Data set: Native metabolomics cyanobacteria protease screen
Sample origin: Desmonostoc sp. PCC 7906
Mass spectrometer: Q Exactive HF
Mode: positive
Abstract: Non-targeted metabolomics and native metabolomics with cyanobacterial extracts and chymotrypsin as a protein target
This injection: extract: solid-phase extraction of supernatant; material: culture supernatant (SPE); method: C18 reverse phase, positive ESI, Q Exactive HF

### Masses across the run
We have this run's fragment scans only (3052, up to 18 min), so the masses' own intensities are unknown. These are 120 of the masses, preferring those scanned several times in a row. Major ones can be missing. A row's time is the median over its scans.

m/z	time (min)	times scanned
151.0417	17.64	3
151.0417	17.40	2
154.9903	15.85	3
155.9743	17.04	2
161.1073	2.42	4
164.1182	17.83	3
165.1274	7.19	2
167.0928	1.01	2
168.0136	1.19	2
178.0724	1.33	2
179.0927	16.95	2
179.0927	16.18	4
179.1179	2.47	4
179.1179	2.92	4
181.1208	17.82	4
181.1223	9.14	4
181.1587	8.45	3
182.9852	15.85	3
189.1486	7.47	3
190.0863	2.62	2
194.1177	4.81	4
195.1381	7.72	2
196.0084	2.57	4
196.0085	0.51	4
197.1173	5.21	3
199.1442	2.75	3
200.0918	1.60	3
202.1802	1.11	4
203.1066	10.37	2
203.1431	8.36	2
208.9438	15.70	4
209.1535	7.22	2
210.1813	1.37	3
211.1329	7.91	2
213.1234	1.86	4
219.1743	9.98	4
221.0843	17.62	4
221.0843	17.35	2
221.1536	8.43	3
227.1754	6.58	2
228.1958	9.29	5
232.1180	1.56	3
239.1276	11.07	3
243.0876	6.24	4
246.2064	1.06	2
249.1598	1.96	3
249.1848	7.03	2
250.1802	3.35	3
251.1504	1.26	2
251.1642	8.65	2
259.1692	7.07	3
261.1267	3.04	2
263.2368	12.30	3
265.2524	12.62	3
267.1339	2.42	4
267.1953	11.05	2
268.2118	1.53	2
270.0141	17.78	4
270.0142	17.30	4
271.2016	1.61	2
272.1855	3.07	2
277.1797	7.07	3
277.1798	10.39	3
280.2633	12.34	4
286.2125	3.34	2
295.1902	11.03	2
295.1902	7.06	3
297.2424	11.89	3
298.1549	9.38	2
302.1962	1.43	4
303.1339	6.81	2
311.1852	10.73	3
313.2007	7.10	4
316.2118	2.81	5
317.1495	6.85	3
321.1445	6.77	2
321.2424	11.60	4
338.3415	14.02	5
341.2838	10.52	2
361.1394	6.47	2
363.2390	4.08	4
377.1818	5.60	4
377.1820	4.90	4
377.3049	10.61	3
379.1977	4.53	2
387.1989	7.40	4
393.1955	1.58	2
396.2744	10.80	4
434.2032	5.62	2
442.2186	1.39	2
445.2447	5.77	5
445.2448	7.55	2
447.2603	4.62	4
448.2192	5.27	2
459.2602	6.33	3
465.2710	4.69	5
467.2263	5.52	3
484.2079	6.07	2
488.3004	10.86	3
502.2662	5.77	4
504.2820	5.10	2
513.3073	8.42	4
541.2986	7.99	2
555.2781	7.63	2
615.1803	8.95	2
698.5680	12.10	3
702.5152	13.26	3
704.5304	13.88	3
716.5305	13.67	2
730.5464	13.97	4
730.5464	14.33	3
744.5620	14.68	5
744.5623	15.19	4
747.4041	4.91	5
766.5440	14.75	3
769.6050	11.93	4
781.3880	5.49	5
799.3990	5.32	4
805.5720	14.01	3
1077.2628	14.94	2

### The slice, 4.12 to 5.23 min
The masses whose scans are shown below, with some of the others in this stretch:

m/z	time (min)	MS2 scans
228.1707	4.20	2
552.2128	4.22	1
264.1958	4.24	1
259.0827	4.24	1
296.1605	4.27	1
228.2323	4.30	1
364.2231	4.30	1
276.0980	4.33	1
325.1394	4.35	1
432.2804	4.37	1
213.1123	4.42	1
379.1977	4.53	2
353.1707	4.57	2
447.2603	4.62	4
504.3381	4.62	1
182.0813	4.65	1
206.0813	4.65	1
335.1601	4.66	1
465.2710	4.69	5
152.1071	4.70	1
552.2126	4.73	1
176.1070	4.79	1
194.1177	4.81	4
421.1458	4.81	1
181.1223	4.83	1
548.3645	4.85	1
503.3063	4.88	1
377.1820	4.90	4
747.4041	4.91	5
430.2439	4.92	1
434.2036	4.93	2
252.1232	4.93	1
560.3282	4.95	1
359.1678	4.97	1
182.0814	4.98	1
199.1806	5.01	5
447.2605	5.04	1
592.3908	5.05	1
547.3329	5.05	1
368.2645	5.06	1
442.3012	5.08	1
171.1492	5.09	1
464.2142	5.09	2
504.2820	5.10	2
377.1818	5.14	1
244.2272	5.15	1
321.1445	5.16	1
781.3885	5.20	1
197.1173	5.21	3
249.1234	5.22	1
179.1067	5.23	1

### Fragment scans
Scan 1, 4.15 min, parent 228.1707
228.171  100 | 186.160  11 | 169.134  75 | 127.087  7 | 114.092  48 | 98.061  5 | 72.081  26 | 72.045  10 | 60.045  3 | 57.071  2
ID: Ion formula C11H22N3O2+; adduct and structure open. (p = 0.97).
Annotated peaks: 228.171 precursor; 186.160 C9H20N3O+ (loss of C2H2O); 169.134 C9H17N2O+ (loss of C2H5NO); 127.087 C6H11N2O+ (loss of C5H11NO); 114.092 C6H12NO+ (loss of C5H10N2O); 98.061 C5H8NO+ (loss of C6H14N2O); 72.081 C4H10N+ (loss of C7H12N2O2); 72.045 C3H6NO+ (loss of C8H16N2O); 60.045 C2H6NO+ (loss of C9H16N2O)

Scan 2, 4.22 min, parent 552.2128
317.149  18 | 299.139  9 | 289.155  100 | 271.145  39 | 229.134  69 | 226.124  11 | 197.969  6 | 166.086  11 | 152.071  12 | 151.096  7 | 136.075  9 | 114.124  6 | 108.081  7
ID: By mass alone: 152.071 C8H10NO2+, 108.081 C7H10N+.

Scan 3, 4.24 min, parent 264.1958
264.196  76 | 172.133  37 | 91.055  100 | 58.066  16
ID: C16H26NO2+; most likely C16H26NO2 as [M]+. No structure assigned. (p = 0.91).
Annotated peaks: 264.196 precursor; 172.133 C9H18NO2+ (loss of C7H8); 91.055 C7H7+ (loss of C9H19NO2); 58.066 C3H8N+
Ranked candidates for C16H26NO2 [M]+: C[N+](C)(CCCCCCC(=O)O)Cc1ccccc1 (in silico) 0.18; something else 0.82

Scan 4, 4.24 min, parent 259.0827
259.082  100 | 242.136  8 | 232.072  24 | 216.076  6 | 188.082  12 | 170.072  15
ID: C12H11N4O3+; most likely C12H10N4O3 as [M+H]+. No structure assigned. (p = 0.87).
Annotated peaks: 259.082 precursor; 232.072 C11H10N3O3+ (loss of HCN); 216.076 C11H10N3O2+ (loss of HNCO); 188.082 C10H10N3O+ (loss of C2HNO2); 170.072 C10H8N3+ (loss of C2H3NO3)
Ranked candidates for C12H10N4O3 [M+H]+: 8-methoxy-7-methyl-1H-benzo[g]pteridine-2,4-dione, COc1cc2nc3[nH]c(=O)[nH]c(=O)c3nc2cc1C 0.35; 11-hydroxylumichrome, Cc1cc2nc3[nH]c(=O)[nH]c(=O)c3nc2cc1CO 0.10; 9-hydroxy-7,8-dimethyl-1H-benzo[g]pteridine-2,4-dione, Cc1cc2nc3c(=O)[nH]c(=O)nc-3[nH]c2c(O)c1C (in silico) 0.03; something else 0.52

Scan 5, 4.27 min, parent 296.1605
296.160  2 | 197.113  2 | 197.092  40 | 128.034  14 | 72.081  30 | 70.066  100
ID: Ion formula C14H22N3O4+; adduct and structure open. (p = 0.99). Class: Carboxylic acids and derivatives.
Annotated peaks: 296.160 precursor; 197.092 C9H13N2O3+ (loss of C5H9NO); 128.034 C5H6NO3+ (loss of C9H16N2O); 72.081 C4H10N+; 70.066 C4H8N+

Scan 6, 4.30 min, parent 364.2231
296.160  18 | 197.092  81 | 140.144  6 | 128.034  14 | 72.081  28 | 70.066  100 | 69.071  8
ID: Tentative composition C19H30N3O4+. This spectrum alone may not be enough to confirm it. (p = 0.65).
Annotated peaks: 296.160 C14H22N3O4+ (loss of C5H8); 197.092 C9H13N2O3+ (loss of C10H17NO); 140.144 C9H18N+; 128.034 C5H6NO3+; 72.081 C4H10N+; 70.066 C4H8N+; 69.071 C5H9+

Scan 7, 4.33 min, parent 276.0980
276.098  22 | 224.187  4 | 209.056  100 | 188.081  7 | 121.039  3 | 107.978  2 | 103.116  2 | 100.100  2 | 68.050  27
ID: C13H14N3O4+; most likely C13H13N3O4 as [M+H]+. No structure assigned. (p = 0.71).
Annotated peaks: 276.098 precursor; 209.056 C9H9N2O4+ (loss of C4H5N); 68.050 C4H6N+
Ranked candidates for C13H13N3O4 [M+H]+: CCc1cc(=O)oc2nc(ON=C3CCC3)[nH]c(=O)c12 0.10; something else 0.90

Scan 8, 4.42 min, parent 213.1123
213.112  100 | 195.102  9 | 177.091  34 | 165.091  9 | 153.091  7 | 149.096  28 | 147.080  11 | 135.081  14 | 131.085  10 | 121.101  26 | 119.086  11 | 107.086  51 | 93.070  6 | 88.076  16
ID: C11H17O4+; most likely C11H16O4 as [M+H]+. No structure assigned. (p = 0.90).
Annotated peaks: 213.112 precursor; 195.102 C11H15O3+ (loss of H2O); 177.091 C11H13O2+ (loss of 2 H2O); 165.091 C10H13O2+ (loss of CH4O2); 153.091 C9H13O2+ (loss of C2H4O2); 149.096 C10H13O+ (loss of CH2O2 + H2O); 147.080 C10H11O+; 135.081 C9H11O+ (loss of C2H6O3); 131.085 C10H11+; 121.101 C9H13+ (loss of C2H4O4); 119.086 C9H11+ (loss of C2H6O4); 107.086 C8H11+ (loss of C3H6O4); 93.070 C7H9+ (loss of C4H8O4)

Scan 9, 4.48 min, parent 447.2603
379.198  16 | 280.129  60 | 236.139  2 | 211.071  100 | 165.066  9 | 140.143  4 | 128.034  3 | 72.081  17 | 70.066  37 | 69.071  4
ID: C23H35N4O5+; most likely C23H34N4O5 as [M+H]+. No structure assigned. (p = 0.92).
Annotated peaks: 379.198 C18H27N4O5+ (loss of C5H8); 280.129 C13H18N3O4+ (loss of C10H17NO); 211.071 C9H11N2O4+; 165.066 C8H9N2O2+; 72.081 C4H10N+; 70.066 C4H8N+

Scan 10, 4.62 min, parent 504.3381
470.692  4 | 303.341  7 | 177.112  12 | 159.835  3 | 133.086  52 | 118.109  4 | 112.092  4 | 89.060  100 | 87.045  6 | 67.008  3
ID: [M+NH4]+ of C22H46O11; best candidate, uncertain: CCOCCOCCOCCOCCOCCOCCOCCOCCOCCOCCO. (p = 0.62).
Annotated peaks: 177.112 C8H17O4+; 133.086 C6H13O3+; 89.060 C4H9O2+; 87.045 C4H7O2+
Ranked candidates for C22H46O11 [M+NH4]+: CCOCCOCCOCCOCCOCCOCCOCCOCCOCCOCCO 0.62; OCCOCCOCCOCCOCCCCOCCOCCOCCOCCOCCO 0.03; something else 0.35

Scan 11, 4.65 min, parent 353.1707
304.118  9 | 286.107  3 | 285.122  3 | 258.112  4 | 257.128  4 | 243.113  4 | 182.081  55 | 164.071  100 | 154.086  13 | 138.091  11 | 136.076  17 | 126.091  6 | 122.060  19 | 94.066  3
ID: Ion formula C17H25N2O6+; adduct and structure open. (p = 0.94).
Annotated peaks: 304.118 C16H18NO5+; 243.113 C14H15N2O2+; 182.081 C9H12NO3+ (loss of C8H13NO3); 164.071 C9H10NO2+ (loss of C8H15NO4); 154.086 C8H12NO2+ (loss of C9H13NO4); 138.091 C8H12NO+; 136.076 C8H10NO+; 126.091 C7H12NO+; 122.060 C7H8NO+

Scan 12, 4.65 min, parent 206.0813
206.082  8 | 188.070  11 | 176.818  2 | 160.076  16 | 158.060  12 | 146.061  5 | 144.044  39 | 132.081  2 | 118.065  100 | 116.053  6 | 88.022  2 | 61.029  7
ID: [M+H]+ of C11H11NO3; best candidate, uncertain: 1-(3-indolyl)-2R,3-dihydroxypropan-1-one, O=C(c1c[nH]c2ccccc12)C(O)CO. (p = 0.70).
Annotated peaks: 206.082 precursor; 160.076 C10H10NO+ (loss of CH2O2); 158.060 C10H8NO+ (loss of CH4O2); 146.061 C9H8NO+ (loss of C2H4O2); 144.044 C9H6NO+ (loss of C2H6O2); 118.065 C8H8N+ (loss of C3H4O3); 61.029 C2H5O2+ (loss of C9H7NO)
Ranked candidates for C11H11NO3 [M+H]+: 1-(3-indolyl)-2R,3-dihydroxypropan-1-one, O=C(c1c[nH]c2ccccc12)C(O)CO 0.70; something else 0.30

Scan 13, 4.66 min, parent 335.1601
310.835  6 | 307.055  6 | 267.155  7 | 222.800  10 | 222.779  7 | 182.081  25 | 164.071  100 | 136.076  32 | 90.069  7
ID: Ion formula C17H23N2O5+; adduct and structure open. Another ion of the same compound would help confirm this. (p = 0.91).
Annotated peaks: 182.081 C9H12NO3+ (loss of C8H11NO2); 164.071 C9H10NO2+ (loss of C8H13NO3); 136.076 C8H10NO+ (loss of C9H13NO4)

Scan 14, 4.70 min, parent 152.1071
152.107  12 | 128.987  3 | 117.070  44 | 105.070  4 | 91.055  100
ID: Ion formula C9H14NO+; adduct and structure open. (p = 1.00). Class: Benzene and substituted derivatives.
Annotated peaks: 152.107 precursor; 117.070 C9H9+ (loss of H2O + NH3); 105.070 C8H9+ (loss of CH5NO); 91.055 C7H7+ (loss of C2H7NO)

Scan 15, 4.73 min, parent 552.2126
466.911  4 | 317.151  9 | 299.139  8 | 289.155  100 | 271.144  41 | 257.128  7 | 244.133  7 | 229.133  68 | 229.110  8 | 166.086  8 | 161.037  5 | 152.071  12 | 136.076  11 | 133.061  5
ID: By mass alone: 152.071 C8H10NO2+, 136.076 C8H10NO+. Ranked ion formulas (unconfirmed): C32H30N3O6+ 0.48.

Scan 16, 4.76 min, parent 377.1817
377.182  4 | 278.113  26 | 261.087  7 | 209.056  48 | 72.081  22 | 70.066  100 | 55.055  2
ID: Ranked ion formulas (unconfirmed): C18H25N4O5+ 0.55. Top candidate: [M+H]+ of C18H24N4O5. Assuming C18H25N4O5+: assigned ions: 278.113 C13H16N3O4+, 261.087 C13H13N2O4+, 209.056 C9H9N2O4+, 72.081 C4H10N+, 70.066 C4H8N+.

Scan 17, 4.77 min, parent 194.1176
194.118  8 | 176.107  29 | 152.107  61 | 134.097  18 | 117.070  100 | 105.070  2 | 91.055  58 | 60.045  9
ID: C11H16NO2+; most likely C11H15NO2 as [M+H]+. No structure assigned. (p = 0.98).
Annotated peaks: 194.118 precursor; 176.107 C11H14NO+ (loss of H2O); 152.107 C9H14NO+ (loss of C2H2O); 134.097 C9H12N+ (loss of C2H4O2); 117.070 C9H9+ (loss of C2H7NO2); 91.055 C7H7+ (loss of C4H9NO2); 60.045 C2H6NO+ (loss of C9H10O)
Ranked candidates for C11H15NO2 [M+H]+: N-(1-Hydroxy-3-phenylpropan-2-yl)acetamide, CC(=O)NC(CO)Cc1ccccc1 0.50; something else 0.50

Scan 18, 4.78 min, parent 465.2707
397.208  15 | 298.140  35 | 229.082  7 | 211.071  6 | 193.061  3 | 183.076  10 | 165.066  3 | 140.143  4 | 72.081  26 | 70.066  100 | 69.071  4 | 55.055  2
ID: C23H37N4O6+; most likely C23H36N4O6 as [M+H]+. No structure assigned. (p = 0.85). Class: Carboxylic acids and derivatives.
Annotated peaks: 397.208 C18H29N4O6+ (loss of C5H8); 298.140 C13H20N3O5+ (loss of C10H17NO); 229.082 C9H13N2O5+; 211.071 C9H11N2O4+; 183.076 C8H11N2O3+; 72.081 C4H10N+; 70.066 C4H8N+

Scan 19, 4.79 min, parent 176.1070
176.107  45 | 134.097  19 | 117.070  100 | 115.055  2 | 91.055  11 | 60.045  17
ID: Comes out with scan 17, and together they fit one molecule, C11H15NO2, as [M+H]+ there and [M+H-H2O]+ here. That would make the ion C11H14NO+.
Annotated peaks: 176.107 precursor; 134.097 C9H12N+ (loss of C2H2O); 117.070 C9H9+ (loss of C2H5NO); 91.055 C7H7+ (loss of C4H7NO); 60.045 C2H6NO+ (loss of C9H8)

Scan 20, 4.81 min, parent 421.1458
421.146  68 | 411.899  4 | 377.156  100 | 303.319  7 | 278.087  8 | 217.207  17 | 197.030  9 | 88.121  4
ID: Neutral losses: CO2 to 377.156. Ranked ion formulas (unconfirmed): C16H25N2O11+ 0.08.

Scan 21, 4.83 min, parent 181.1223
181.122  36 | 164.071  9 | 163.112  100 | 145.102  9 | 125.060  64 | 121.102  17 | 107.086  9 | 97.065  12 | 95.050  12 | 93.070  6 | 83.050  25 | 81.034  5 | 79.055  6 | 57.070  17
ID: C11H17O2+; most likely C11H16O2 as [M+H]+. No structure assigned. (p = 0.94).
Annotated peaks: 181.122 precursor; 163.112 C11H15O+ (loss of H2O); 145.102 C11H13+ (loss of 2 H2O); 125.060 C7H9O2+ (loss of C4H8); 121.102 C9H13+ (loss of C2H4O2); 107.086 C8H11+ (loss of C3H6O2); 97.065 C6H9O+ (loss of C5H8O); 95.050 C6H7O+ (loss of C5H10O); 93.070 C7H9+ (loss of C4H8O2); 83.050 C5H7O+ (loss of C6H10O); 81.034 C5H5O+ (loss of C6H12O); 79.055 C6H7+ (loss of C5H10O2); 57.070 C4H9+ (loss of C7H8O2)
Ranked candidates for C11H16O2 [M+H]+: 3-methyl-1-(7-oxabicyclo[2.2.1]heptan-2-yl)but-2-en-1-one, CC(C)=CC(=O)C1CC2CCC1O2 0.09; 2,2-dimethyl-5,6,7,8-tetrahydro-3H-chromen-4-one, CC1(C)CC(=O)C2=C(CCCC2)O1 0.06; CC(C)=CC(=O)CC1CCCC1=O (in silico) 0.03; something else 0.82

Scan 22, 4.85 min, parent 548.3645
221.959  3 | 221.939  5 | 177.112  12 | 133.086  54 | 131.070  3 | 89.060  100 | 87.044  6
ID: C24H54NO12+; most likely C24H50O12 as [M+NH4]+. No structure assigned. (p = 0.94).
Annotated peaks: 177.112 C8H17O4+; 133.086 C6H13O3+; 89.060 C4H9O2+; 87.044 C4H7O2+
Ranked candidates for C24H50O12 [M+NH4]+: CCOCCOCCOCCOCCOCCOCCOCCOCCOCCOCCOCCO (in silico) 0.13; something else 0.87

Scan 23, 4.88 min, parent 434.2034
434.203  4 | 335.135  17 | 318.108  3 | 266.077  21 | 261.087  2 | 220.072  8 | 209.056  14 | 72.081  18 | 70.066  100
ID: By mass alone: 72.081 C4H10N+, 70.066 C4H8N+.

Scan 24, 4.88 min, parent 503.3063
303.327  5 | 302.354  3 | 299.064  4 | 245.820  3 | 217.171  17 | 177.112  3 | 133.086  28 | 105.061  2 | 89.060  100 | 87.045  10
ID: Likely undecaethylene glycol, OCCOCCOCCOCCOCCOCCOCCOCCOCCOCCOCCO (C22H46O12, [M+H]+). (p = 0.85). Class: Organooxygen compounds.
Annotated peaks: 133.086 C6H13O3+ (piece *CCOCCOCCO); 89.060 C4H9O2+ (piece *CCOCCO); 87.045 C4H7O2+
Ranked candidates for C22H46O12 [M+H]+: undecaethylene glycol, OCCOCCOCCOCCOCCOCCOCCOCCOCCOCCOCCO 0.85; something else 0.15

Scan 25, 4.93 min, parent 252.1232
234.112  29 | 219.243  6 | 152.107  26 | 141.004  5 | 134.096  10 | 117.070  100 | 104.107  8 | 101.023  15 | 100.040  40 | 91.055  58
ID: [M+H]+ of C13H17NO4; best candidate, uncertain: O=C(O)CCC(=O)NC(CO)Cc1ccccc1. (p = 0.67).
Annotated peaks: 234.112 C13H16NO3+ (loss of H2O); 152.107 C9H14NO+ (loss of C4H4O3); 134.096 C9H12N+ (loss of C4H6O4); 117.070 C9H9+ (loss of C4H9NO4); 104.107 C5H14NO+ (loss of C8H4O3); 101.023 C4H5O3+ (loss of C9H13NO); 100.040 C4H6NO2+ (loss of C9H12O2); 91.055 C7H7+ (loss of C6H11NO4)
Ranked candidates for C13H17NO4 [M+H]+: O=C(O)CCC(=O)NC(CO)Cc1ccccc1 0.67; something else 0.33

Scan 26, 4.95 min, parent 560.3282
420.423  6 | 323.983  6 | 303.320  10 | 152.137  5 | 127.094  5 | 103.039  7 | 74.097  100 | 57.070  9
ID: By mass alone: 103.039 C4H7O3+, 74.097 C4H12N+, 57.070 C4H9+. Ranked ion formulas (unconfirmed): C24H50NO13+ 0.28.

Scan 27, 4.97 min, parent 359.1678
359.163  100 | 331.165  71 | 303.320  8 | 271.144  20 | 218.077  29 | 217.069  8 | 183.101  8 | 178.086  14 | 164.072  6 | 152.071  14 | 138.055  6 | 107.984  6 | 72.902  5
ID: By mass alone: 152.071 C8H10NO2+, 138.055 C7H8NO2+.

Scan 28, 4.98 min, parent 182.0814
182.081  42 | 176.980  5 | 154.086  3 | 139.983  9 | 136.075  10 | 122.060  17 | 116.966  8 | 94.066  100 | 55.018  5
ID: C9H12NO3+; most likely C9H11NO3 as [M+H]+. No structure assigned. (p = 0.91).
Annotated peaks: 182.081 precursor; 136.075 C8H10NO+ (loss of CH2O2); 122.060 C7H8NO+ (loss of C2H4O2); 94.066 C6H8N+ (loss of C3H4O3); 55.018 C3H3O+ (loss of C6H9NO2)
Ranked candidates for C9H11NO3 [M+H]+: 3-(5-formyl-4-methyl-1H-pyrrol-3-yl)propanoic acid, Cc1c(CCC(=O)O)c[nH]c1C=O 0.14; 3-(2-formyl-4-methyl-1H-pyrrol-3-yl)propanoic acid, Cc1c[nH]c(C=O)c1CCC(=O)O 0.14; something else 0.72

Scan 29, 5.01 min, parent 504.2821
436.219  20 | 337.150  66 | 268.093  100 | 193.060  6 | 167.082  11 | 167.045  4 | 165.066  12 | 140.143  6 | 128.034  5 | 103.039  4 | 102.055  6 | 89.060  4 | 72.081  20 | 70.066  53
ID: Tentative composition C25H38N5O6+. (p = 0.53).
Annotated peaks: 337.150 C15H21N4O5+ (loss of C10H17NO); 268.093 C11H14N3O5+; 167.082 C8H11N2O2+; 165.066 C8H9N2O2+; 140.143 C9H18N+; 128.034 C5H6NO3+; 102.055 C4H8NO2+; 72.081 C4H10N+; 70.066 C4H8N+

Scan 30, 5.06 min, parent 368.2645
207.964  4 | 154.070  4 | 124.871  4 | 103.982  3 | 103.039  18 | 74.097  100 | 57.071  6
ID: Ranked ion formulas (unconfirmed): C17H38NO7+ 0.70. Assuming C17H38NO7+: fragments: 103.039 C4H7O3+, 57.071 C4H9+.

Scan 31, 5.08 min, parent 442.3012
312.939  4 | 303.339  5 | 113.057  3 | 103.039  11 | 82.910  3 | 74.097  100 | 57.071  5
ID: Ranked ion formulas (unconfirmed): C20H44NO9+ 0.73. Assuming C20H44NO9+: peaks explained: 103.039 C4H7O3+, 57.071 C4H9+.

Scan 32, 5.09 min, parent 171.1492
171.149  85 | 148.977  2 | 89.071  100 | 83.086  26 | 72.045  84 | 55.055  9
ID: C9H19N2O+; most likely C9H18N2O as [M+H]+. No structure assigned. (p = 0.91).
Annotated peaks: 171.149 precursor; 89.071 C3H9N2O+ (loss of C6H10); 83.086 C6H11+ (loss of C3H8N2O); 72.045 C3H6NO+ (loss of C6H13N); 55.055 C4H7+ (loss of C5H12N2O)
Ranked candidates for C9H18N2O [M+H]+: 3-Cyclohexyl-1,1-dimethylurea, CN(C)C(=O)NC1CCCCC1 0.28; something else 0.72

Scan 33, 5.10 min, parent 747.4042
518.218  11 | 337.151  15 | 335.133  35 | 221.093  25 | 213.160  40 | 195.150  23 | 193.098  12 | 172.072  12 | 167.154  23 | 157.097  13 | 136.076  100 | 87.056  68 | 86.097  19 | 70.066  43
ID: By mass alone: 172.072 C6H10N3O3+, 167.154 C10H19N2+, 136.076 C8H10NO+, 87.056 C3H7N2O+, 86.097 C5H12N+, 70.066 C4H8N+.

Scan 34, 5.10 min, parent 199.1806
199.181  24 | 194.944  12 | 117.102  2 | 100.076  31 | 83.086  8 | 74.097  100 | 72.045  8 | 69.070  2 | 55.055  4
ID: C11H23N2O+; most likely C11H22N2O as [M+H]+. No structure assigned. (p = 0.95).
Annotated peaks: 199.181 precursor; 100.076 C5H10NO+ (loss of C6H13N); 83.086 C6H11+ (loss of C5H12N2O); 74.097 C4H12N+ (loss of C7H11NO); 72.045 C3H6NO+ (loss of C8H17N)
Ranked candidates for C11H22N2O [M+H]+: 3-cyclohexyl-1,1-diethylurea, CCN(CC)C(=O)NC1CCCCC1 0.20; something else 0.80

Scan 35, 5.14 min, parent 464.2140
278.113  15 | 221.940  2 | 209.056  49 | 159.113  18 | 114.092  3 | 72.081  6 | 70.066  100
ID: By mass alone: 159.113 C7H15N2O2+, 72.081 C4H10N+, 70.066 C4H8N+.

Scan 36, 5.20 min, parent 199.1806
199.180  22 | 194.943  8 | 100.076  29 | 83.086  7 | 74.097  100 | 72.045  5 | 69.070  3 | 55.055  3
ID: C11H23N2O+; most likely C11H22N2O as [M+H]+. No structure assigned. (p = 0.96). Class: Organic carbonic acids and derivatives.
Annotated peaks: 199.180 precursor; 100.076 C5H10NO+ (loss of C6H13N); 83.086 C6H11+ (loss of C5H12N2O); 74.097 C4H12N+ (loss of C7H11NO); 72.045 C3H6NO+ (loss of C8H17N)
Ranked candidates for C11H22N2O [M+H]+: 3-cyclohexyl-1,1-diethylurea, CCN(CC)C(=O)NC1CCCCC1 0.20; something else 0.80

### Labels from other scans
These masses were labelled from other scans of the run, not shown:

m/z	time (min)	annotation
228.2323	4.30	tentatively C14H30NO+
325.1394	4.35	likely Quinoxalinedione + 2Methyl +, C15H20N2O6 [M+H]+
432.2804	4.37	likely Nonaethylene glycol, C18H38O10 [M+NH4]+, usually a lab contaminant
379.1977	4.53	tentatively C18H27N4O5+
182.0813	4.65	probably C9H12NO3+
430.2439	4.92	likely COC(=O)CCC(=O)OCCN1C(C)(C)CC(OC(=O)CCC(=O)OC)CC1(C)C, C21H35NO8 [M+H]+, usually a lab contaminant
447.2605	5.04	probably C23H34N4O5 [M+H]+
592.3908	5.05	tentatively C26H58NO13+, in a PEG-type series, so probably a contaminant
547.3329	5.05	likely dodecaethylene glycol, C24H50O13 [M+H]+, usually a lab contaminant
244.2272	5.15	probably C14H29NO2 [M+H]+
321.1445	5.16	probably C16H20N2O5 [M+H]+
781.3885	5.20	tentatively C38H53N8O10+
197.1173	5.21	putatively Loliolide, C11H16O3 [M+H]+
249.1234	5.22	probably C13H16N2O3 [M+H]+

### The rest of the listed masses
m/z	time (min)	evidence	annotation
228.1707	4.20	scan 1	C11H22N3O2+
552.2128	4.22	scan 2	unknown
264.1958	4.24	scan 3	probably C16H26NO2 [M]+
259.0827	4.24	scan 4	probably C12H10N4O3 [M+H]+
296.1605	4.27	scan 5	C14H22N3O4+
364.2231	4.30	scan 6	tentatively C19H30N3O4+
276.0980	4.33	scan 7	probably C13H13N3O4 [M+H]+
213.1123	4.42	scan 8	probably C11H16O4 [M+H]+
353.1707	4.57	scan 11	C17H25N2O6+
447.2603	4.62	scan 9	probably C23H34N4O5 [M+H]+
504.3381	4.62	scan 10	tentatively CCOCCOCCOCCOCCOCCOCCOCCOCCOCCOCCO, C22H46O11 [M+NH4]+, usually a lab contaminant
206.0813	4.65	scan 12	tentatively 1-(3-indolyl)-2R,3-dihydroxypropan-1-one, C11H11NO3 [M+H]+
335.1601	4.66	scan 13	probably C17H23N2O5+
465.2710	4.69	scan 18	probably C23H36N4O6 [M+H]+
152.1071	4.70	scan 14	C9H14NO+
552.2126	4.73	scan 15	unknown
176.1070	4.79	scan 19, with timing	probably [M+H-H2O]+ of the molecule that gives 194.1177 (C11H15NO2)
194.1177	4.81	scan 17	probably C11H15NO2 [M+H]+
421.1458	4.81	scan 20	unknown
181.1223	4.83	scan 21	probably C11H16O2 [M+H]+
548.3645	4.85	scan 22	probably C24H50O12 [M+NH4]+, in a PEG-type series, so probably a contaminant
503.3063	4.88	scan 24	likely undecaethylene glycol, C22H46O12 [M+H]+, usually a lab contaminant
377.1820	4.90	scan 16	unknown
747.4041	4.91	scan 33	unknown
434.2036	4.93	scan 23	unknown
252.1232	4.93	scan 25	tentatively O=C(O)CCC(=O)NC(CO)Cc1ccccc1, C13H17NO4 [M+H]+
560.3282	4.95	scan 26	unknown
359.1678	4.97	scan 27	unknown
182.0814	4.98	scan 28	probably C9H11NO3 [M+H]+
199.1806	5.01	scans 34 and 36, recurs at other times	probably C11H22N2O [M+H]+ (perhaps background, or a peak's tail)
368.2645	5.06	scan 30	unknown
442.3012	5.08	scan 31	unknown
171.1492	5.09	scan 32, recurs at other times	probably C9H18N2O [M+H]+ (perhaps background, or a peak's tail)
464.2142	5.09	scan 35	unknown
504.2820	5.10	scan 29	tentatively C25H38N5O6+
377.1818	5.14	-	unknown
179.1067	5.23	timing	probably [M+H-H2O]+ of the molecule that gives 197.1173 (putatively Loliolide)

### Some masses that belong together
- At 4.81 min, 2 masses probably come from one molecule, C11H15NO2: 194.1177 [M+H]+ and 176.1070 [M+H-H2O]+.
- At 5.21 min, 2 masses probably come from one molecule, putatively Loliolide (C11H16O3): 197.1173 [M+H]+ and 179.1067 [M+H-H2O]+.